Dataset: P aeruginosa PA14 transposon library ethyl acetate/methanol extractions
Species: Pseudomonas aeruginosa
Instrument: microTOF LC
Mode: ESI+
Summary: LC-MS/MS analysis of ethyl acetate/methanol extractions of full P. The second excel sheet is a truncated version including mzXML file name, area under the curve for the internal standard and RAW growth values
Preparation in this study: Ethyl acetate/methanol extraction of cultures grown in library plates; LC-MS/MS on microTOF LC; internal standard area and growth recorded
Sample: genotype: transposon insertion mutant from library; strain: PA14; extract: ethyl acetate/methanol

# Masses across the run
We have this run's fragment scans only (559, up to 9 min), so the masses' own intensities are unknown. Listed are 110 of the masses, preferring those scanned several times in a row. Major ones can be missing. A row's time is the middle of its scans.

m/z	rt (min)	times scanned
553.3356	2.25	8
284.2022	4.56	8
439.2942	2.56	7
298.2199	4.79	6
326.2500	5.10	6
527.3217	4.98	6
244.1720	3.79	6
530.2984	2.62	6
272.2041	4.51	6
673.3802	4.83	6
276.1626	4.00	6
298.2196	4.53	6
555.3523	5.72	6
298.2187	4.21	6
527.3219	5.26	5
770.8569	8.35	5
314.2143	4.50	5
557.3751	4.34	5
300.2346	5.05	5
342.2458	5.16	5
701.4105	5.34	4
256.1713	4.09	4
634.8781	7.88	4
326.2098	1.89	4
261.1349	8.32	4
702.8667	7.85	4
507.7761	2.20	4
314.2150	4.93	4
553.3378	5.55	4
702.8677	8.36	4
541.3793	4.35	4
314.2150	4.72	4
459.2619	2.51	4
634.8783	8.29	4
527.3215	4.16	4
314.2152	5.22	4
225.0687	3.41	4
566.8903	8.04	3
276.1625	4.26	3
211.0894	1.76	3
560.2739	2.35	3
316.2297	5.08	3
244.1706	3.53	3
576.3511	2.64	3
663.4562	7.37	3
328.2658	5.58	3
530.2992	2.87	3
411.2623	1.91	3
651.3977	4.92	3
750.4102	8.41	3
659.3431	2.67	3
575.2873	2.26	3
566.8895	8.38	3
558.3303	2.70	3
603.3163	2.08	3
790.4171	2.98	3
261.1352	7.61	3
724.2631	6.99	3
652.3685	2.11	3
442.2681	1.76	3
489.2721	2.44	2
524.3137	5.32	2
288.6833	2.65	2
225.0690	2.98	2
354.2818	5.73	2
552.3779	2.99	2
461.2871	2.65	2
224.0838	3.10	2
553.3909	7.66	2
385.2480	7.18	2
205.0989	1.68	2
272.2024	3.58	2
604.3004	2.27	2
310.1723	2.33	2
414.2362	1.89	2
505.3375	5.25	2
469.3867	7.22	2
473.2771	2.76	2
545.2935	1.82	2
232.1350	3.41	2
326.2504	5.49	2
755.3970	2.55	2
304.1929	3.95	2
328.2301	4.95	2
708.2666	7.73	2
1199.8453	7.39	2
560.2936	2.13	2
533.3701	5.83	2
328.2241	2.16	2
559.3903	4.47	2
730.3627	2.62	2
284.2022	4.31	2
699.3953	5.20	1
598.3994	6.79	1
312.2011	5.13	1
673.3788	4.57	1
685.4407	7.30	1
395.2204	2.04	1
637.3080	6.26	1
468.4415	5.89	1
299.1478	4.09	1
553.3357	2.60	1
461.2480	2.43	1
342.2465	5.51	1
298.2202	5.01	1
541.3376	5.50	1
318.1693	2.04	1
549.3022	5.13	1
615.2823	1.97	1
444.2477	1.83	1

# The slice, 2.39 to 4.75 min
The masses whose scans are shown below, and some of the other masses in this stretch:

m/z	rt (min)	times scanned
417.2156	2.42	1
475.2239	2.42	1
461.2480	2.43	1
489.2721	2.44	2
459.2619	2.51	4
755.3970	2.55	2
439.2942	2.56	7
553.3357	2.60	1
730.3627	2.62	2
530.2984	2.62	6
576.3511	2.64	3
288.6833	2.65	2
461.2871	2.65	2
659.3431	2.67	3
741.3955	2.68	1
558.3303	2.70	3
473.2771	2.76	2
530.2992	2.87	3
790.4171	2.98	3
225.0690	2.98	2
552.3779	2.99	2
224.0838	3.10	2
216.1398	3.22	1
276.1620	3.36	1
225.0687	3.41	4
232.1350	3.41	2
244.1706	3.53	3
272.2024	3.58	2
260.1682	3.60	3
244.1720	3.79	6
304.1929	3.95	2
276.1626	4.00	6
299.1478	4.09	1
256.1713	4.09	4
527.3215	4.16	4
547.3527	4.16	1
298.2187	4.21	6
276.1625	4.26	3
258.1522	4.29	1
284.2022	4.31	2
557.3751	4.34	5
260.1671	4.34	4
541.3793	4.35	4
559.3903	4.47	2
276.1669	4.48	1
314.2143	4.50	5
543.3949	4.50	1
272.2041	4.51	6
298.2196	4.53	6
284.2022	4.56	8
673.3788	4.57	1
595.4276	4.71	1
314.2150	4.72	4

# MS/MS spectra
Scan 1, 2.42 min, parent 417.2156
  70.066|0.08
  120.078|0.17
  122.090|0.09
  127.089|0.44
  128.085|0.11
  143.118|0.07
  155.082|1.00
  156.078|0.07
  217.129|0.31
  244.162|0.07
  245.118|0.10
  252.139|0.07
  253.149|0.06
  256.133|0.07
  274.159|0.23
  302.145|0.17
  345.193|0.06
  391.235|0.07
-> Ion formula probably C21H29N4O5+. Confidence 0.58.
Peak assignments: 345.193: C18H25N4O3+ (loss of C3H4O2) | 274.159: C20H20N+ | 256.133: C16H18NO2+ (loss of C5H11N3O3) | 253.149: C8H21N4O5+ (loss of C13H8) | 252.139: C17H18NO+ (loss of C4H11N3O4) | 245.118: C15H17O3+ (loss of C6H12N4O2) | 217.129: C8H17N4O3+ | 155.082: C7H11N2O2+ | 143.118: C7H15N2O+ | 70.066: C4H8N+
Structure candidates for C21H28N4O5 [M+H]+, most likely first: NC(Cc1ccccc1)C(=O)N1CCCC1C(=O)NCC(=O)N1CCCC1C(=O)O 0.11 | NCC(=O)N1CCCC1C(=O)NC(Cc1ccccc1)C(=O)N1CCCC1C(=O)O (in silico) 0.09 | something else 0.80

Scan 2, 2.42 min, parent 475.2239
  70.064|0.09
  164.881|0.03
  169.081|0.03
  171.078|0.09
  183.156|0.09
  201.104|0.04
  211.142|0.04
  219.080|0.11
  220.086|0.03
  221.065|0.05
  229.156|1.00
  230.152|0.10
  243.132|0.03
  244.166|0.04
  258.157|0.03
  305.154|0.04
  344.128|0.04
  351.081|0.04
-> C20H35N4O7S+; most likely C20H34N4O7S as [M+H]+. No structure assigned. A better scan would help confirm this. Confidence 0.85.
Peak assignments: 229.156: C11H21N2O3+ | 171.078: C7H11N2O3+ | 70.064: C4H8N+

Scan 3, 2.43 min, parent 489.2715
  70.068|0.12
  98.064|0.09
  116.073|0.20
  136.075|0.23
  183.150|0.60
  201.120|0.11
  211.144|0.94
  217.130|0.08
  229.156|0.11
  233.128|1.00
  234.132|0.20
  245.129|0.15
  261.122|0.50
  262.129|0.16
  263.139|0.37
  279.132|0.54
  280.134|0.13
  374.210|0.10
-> C25H37N4O6+; most likely C25H36N4O6 as [M+H]+. No structure assigned. A better scan would help confirm this. Confidence 0.72.
Peak assignments: 263.139: C14H19N2O3+ | 262.129: C11H20NO6+ | 245.129: C14H17N2O2+ | 233.128: C13H17N2O2+ | 229.156: C11H21N2O3+ | 217.130: C8H17N4O3+ | 211.144: C11H19N2O2+ | 183.150: C10H19N2O+ | 136.075: C8H10NO+
Structure candidates for C25H36N4O6 [M+H]+, most likely first: CC(C)CC(N)C(=O)N1CCCC1C(=O)NC(Cc1ccc(O)cc1)C(=O)N1CCCC1C(=O)O 0.24 | CCC(C)C(N)C(=O)N1CCCC1C(=O)NC(Cc1ccc(O)cc1)C(=O)N1CCCC1C(=O)O (in silico) 0.04 | something else 0.72

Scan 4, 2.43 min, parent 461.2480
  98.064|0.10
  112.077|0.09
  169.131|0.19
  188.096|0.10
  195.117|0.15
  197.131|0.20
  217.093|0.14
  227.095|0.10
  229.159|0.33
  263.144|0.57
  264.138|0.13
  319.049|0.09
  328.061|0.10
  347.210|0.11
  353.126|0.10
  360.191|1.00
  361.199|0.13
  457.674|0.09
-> Ion formula probably C20H37N4O6S+. A better scan would help confirm this. Confidence 0.68.
Peak assignments: 229.159: C16H21O+ | 217.093: C7H13N4O4+ | 197.131: C15H17+ | 112.077: C6H10NO+
Structure candidates for C20H36N4O6S [M+H]+, most likely first: CCC(C)C(NC(=O)C1CCCN1C(=O)C(CCSC)NC(=O)C(N)C(C)O)C(=O)O (in silico) 0.07 | CSCCC(NC(=O)C(N)C(C)O)C(=O)N1CCCC1C(=O)NC(CC(C)C)C(=O)O (in silico) 0.03 | something else 0.90

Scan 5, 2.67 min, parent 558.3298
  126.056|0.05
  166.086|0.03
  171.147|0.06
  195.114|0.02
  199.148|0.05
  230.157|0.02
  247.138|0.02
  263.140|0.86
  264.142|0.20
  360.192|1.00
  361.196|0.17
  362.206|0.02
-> Likely CC(C)C(N)C(=O)NC(C(=O)N1CCCC1C(=O)N1CCCC1C(=O)NC(Cc1ccccc1)C(=O)O)C(C)C or a close isomer (C29H43N5O6, [M+H]+). Confidence 0.77. Likely class: Polypeptides.
Peak assignments: 263.140: C14H19N2O3+ | 199.148: C15H19+ | 126.056: C6H8NO2+

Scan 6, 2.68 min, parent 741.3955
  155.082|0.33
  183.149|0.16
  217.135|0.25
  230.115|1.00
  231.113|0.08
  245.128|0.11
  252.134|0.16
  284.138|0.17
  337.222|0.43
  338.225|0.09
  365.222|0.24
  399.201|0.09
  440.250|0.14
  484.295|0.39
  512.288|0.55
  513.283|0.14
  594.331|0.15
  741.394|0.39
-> [M+H]+ of C36H52N8O9; a weak lead is CCC(C)C(NC(=O)C1CCCN1C(=O)CNC(=O)C1CCCN1C(=O)C(N)Cc1ccccc1)C(=O)N1CCCC1C(=O)NC(CC(N)=O)C(=O)O or something close to it. Confidence 0.53.
Peak assignments: 741.394: C36H53N8O9+ (precursor) | 252.134: C12H18N3O3+ | 231.113: C13H15N2O2+ | 217.135: C13H17N2O+ | 183.149: C10H19N2O+ | 155.082: C7H11N2O2+

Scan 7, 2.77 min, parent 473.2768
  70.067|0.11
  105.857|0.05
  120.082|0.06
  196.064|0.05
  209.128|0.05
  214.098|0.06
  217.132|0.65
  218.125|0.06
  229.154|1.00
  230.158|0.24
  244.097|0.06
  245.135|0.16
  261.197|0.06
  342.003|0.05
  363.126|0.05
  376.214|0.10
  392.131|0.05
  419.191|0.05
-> C25H37N4O5+; most likely C25H36N4O5 as [M+H]+. No structure assigned. Confidence 0.93. Likely class: Polypeptides. A better scan would help confirm this.
Peak assignments: 376.214: C21H30NO5+ (loss of C4H7N3) | 261.197: C16H25N2O+ | 245.135: C19H17+ | 244.097: C14H14NO3+ | 229.154: C11H21N2O3+ | 214.098: C12H12N3O+ | 209.128: C11H17N2O2+ | 120.082: C8H10N+
Structure candidates for C25H36N4O5 [M+H]+, most likely first: CCC(C)C(NC(=O)C1CCCN1C(=O)C(Cc1ccccc1)NC(=O)C1CCCN1)C(=O)O (in silico) 0.17 | CC(C)CC(NC(=O)C1CCCN1C(=O)C(Cc1ccccc1)NC(=O)C1CCCN1)C(=O)O (in silico) 0.03 | something else 0.80

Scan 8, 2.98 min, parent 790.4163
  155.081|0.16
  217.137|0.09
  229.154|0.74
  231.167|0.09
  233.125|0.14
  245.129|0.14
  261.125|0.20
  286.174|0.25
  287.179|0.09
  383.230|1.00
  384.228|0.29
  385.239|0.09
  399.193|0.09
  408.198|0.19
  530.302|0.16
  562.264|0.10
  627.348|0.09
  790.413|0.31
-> [M+H]+ of C41H55N7O9; a weak lead is CCC(C)C(NC(=O)C1CCCN1C(=O)CNC(=O)C1CCCN1C(=O)C(Cc1ccccc1)NC(=O)C1CCCN1C(=O)C(N)Cc1ccc(O)cc1)C(=O)O or something close to it. Confidence 0.67.
Peak assignments: 790.413: C41H56N7O9+ (precursor) | 245.129: C14H17N2O2+ | 233.125: C8H17N4O4+ | 229.154: C11H21N2O3+ | 155.081: C7H11N2O2+

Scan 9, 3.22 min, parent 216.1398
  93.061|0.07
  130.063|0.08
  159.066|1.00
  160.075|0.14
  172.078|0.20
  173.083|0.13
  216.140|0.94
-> [M+H]+ of C14H17NO; best candidate, uncertain: Pseudane V, CCCCCc1cc(=O)c2ccccc2[nH]1.

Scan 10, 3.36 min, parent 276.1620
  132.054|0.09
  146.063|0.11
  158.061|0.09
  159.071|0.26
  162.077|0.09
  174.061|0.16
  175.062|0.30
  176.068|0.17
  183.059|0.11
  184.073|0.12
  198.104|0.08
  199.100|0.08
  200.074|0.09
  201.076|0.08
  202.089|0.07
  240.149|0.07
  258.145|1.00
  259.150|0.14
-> Probably not a sample metabolite as such: calcium adduct ion, CaC15H26NO+. Confidence 0.58.

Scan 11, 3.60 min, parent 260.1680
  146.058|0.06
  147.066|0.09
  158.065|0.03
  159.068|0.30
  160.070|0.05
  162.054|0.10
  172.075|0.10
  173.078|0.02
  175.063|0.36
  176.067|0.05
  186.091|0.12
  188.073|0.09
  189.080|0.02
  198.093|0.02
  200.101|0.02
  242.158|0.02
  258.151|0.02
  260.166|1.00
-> Probably not a sample metabolite as such: calcium adduct ion, CaC15H26N+. Confidence 0.70.

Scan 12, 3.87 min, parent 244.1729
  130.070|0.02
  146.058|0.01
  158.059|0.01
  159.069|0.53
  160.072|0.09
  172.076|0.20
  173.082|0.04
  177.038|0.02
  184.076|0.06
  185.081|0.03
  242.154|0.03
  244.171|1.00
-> Likely HHQ, CCCCCCCc1cc(=O)c2ccccc2[nH]1 (C16H21NO, [M+H]+). Confidence 0.87. Likely class: Quinolines and derivatives. A better scan would help confirm this.
Peak assignments: 244.171: C16H22NO+ (precursor) | 172.076: C11H10NO+ (loss of C5H12)
Structure candidates for C16H21NO [M+H]+, most likely first: HHQ, CCCCCCCc1cc(=O)c2ccccc2[nH]1 0.87 | something else 0.13

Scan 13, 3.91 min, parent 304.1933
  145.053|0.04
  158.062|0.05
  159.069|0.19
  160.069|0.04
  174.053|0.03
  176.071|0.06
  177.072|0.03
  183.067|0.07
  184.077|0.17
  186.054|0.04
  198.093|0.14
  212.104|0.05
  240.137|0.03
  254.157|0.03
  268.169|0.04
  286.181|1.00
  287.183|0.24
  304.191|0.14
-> Ion formula probably C18H26NO3+. Confidence 0.61.
Peak assignments: 286.181: C18H24NO2+ (loss of H2O) | 268.169: C18H22NO+ (loss of 2 H2O) | 176.071: C10H10NO2+ (loss of C8H16O) | 158.062: C10H8NO+ (loss of C8H18O2)

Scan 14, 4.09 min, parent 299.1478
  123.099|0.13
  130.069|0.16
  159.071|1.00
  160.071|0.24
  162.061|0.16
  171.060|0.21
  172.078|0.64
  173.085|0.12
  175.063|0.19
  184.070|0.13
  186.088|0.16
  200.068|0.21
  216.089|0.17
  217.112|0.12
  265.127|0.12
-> Ion formula probably C18H20NO3+. What was isolated is the M+1 isotope of that ion.

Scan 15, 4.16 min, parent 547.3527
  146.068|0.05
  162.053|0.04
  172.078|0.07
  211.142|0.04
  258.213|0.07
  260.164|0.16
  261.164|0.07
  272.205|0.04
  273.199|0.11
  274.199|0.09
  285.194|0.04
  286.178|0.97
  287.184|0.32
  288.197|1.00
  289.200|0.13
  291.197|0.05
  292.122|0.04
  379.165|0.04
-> C34H47N2O4+; most likely C17H23NO2 as [2M+H]+. No structure assigned. This ion alone may not settle the call. Confidence 0.70.
Peak assignments: 291.197: C18H27O3+ | 288.197: C18H26NO2+ | 286.178: C18H24NO2+ | 274.199: C14H28NO4+ | 261.164: C20H21+ | 260.164: C16H22NO2+

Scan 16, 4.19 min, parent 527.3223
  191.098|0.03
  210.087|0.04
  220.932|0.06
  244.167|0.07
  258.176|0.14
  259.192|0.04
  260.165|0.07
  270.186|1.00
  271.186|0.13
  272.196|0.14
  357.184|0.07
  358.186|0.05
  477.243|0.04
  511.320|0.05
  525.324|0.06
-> Ion formula probably C26H48NaO9+. A better scan would help confirm this. Much of the strong signal is not assigned to this ion.

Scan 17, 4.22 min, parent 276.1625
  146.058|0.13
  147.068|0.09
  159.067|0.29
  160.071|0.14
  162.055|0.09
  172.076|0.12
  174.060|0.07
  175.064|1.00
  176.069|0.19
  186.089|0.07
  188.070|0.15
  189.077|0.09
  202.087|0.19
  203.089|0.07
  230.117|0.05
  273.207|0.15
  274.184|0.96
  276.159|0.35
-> C16H22NO3+; most likely C16H21NO3 as [M+H]+. No structure assigned. Confidence 0.88.
Peak assignments: 276.159: C16H22NO3+ (precursor) | 230.117: C14H16NO2+ (loss of C2H6O) | 202.087: C12H12NO2+ (loss of C4H10O) | 188.070: C11H10NO2+ (loss of C5H12O) | 186.089: C12H12NO+ (loss of C4H10O2) | 172.076: C11H10NO+ (loss of C5H12O2) | 162.055: C9H8NO2+ (loss of C7H14O)
Structure candidates, most likely first: 2-heptyl-1,3-dihydroxyquinolin-4-one, CCCCCCCc1c(O)c(=O)c2ccccc2n1O as [M+H]+ 0.14 | 1-hydroxy-2-(7-hydroxyheptyl)quinolin-1-ium-4-ol, OCCCCCCCc1cc(O)c2ccccc2[n+]1O as [M+H]+ 0.11 | 3-hydroxy-2-(7-hydroxyheptyl)-1H-quinolin-4-one, OCCCCCCCc1nc2ccccc2c(O)c1O as [M+H]+ (in silico) 0.11 | something else 0.64

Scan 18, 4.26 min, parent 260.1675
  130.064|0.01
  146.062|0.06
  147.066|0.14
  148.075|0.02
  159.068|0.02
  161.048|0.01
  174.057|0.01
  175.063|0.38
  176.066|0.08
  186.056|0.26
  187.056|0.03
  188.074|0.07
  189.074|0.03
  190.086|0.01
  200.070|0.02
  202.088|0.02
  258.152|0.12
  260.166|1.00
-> [M+H]+ of C16H21NO2; best candidate, uncertain: 2-heptyl-3-hydroxy-4(1H)-Quinolone, CCCCCCCc1nc2ccccc2c(O)c1O.

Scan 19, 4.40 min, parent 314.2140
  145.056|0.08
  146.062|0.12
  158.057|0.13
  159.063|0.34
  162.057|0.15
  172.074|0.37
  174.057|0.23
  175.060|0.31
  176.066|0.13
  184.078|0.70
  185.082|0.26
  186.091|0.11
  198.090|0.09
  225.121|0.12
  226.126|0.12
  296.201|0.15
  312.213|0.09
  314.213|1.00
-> Ion formula probably C20H28NO2+. Much of the strong signal is not assigned to this ion.

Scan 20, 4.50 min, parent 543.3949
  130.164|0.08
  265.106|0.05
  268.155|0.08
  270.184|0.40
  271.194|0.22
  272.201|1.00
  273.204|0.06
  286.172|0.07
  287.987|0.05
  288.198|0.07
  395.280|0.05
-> Ion formula probably C36H51N2O2+. Confidence 0.77.
Peak assignments: 288.198: C18H26NO2+ | 272.201: C18H26NO+ | 270.184: C18H24NO+

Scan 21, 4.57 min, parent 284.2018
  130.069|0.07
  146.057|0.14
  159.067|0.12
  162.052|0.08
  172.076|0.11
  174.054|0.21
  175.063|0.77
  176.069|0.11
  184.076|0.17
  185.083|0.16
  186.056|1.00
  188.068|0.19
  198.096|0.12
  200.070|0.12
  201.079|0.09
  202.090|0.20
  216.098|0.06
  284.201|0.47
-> Probably not a sample metabolite as such: calcium adduct ion, CaC13H30N3O+. Confidence 0.91.

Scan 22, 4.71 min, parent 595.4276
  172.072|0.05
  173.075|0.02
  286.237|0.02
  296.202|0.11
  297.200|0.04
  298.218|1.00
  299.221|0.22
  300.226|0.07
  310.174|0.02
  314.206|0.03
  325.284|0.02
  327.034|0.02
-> Ion formula probably C40H55N2O2+. Confidence 0.81.
Peak assignments: 298.218: C20H28NO+ | 296.202: C20H26NO+

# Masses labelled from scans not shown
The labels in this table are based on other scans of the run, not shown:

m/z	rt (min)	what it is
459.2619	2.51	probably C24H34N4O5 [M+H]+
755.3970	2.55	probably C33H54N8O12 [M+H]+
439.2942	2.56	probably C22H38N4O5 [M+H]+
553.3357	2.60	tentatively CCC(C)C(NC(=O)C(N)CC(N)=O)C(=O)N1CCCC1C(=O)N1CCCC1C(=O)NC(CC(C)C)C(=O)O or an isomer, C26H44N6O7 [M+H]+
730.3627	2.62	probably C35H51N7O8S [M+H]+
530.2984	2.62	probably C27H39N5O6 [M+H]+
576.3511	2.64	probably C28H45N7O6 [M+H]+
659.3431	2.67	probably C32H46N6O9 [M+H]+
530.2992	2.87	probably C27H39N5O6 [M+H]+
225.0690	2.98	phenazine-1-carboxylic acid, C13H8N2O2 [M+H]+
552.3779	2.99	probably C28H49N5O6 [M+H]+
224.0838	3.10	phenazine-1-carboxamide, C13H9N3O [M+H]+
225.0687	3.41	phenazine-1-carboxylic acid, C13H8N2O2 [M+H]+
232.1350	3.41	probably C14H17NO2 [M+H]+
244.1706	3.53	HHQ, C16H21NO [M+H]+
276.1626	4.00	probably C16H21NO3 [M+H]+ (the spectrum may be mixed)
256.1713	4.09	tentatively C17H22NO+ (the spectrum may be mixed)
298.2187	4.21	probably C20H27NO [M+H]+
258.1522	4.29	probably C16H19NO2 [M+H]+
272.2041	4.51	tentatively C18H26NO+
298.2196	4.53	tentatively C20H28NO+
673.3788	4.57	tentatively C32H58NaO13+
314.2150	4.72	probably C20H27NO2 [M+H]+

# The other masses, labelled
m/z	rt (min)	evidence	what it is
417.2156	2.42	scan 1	tentatively C21H29N4O5+
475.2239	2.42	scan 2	probably C20H34N4O7S [M+H]+
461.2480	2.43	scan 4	tentatively C20H37N4O6S+
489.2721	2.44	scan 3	probably C25H36N4O6 [M+H]+
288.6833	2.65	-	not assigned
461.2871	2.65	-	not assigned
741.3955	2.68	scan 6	tentatively CCC(C)C(NC(=O)C1CCCN1C(=O)CNC(=O)C1CCCN1C(=O)C(N)Cc1ccccc1)C(=O)N1CCCC1C(=O)NC(CC(N)=O)C(=O)O or an isomer, C36H52N8O9 [M+H]+
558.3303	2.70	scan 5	likely CC(C)C(N)C(=O)NC(C(=O)N1CCCC1C(=O)N1CCCC1C(=O)NC(Cc1ccccc1)C(=O)O)C(C)C or an isomer, C29H43N5O6 [M+H]+
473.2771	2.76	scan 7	probably C25H36N4O5 [M+H]+
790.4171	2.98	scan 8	tentatively CCC(C)C(NC(=O)C1CCCN1C(=O)CNC(=O)C1CCCN1C(=O)C(Cc1ccccc1)NC(=O)C1CCCN1C(=O)C(N)Cc1ccc(O)cc1)C(=O)O or an isomer, C41H55N7O9 [M+H]+
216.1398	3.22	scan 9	tentatively Pseudane V, C14H17NO [M+H]+
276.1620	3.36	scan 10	probably a calcium adduct ion
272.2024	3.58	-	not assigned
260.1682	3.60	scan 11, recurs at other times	probably a calcium adduct ion (perhaps background, or a peak's tail)
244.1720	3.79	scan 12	likely HHQ, C16H21NO [M+H]+
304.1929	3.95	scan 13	tentatively C18H26NO3+
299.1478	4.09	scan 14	perhaps an isotope peak of C18H20NO3+
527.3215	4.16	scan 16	tentatively C26H48NaO9+ (the spectrum may be mixed)
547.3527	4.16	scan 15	probably C17H23NO2 [2M+H]+
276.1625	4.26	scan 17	probably C16H21NO3 [M+H]+
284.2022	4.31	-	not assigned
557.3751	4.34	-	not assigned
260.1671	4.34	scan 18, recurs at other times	tentatively 2-heptyl-3-hydroxy-4(1H)-Quinolone, C16H21NO2 [M+H]+ (perhaps background, or a peak's tail)
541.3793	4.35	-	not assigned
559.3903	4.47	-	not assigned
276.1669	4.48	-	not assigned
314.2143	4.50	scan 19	tentatively C20H28NO2+ (the spectrum may be mixed)
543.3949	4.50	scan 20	tentatively C36H51N2O2+
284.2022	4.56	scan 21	probably a calcium adduct ion
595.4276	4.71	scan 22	tentatively C40H55N2O2+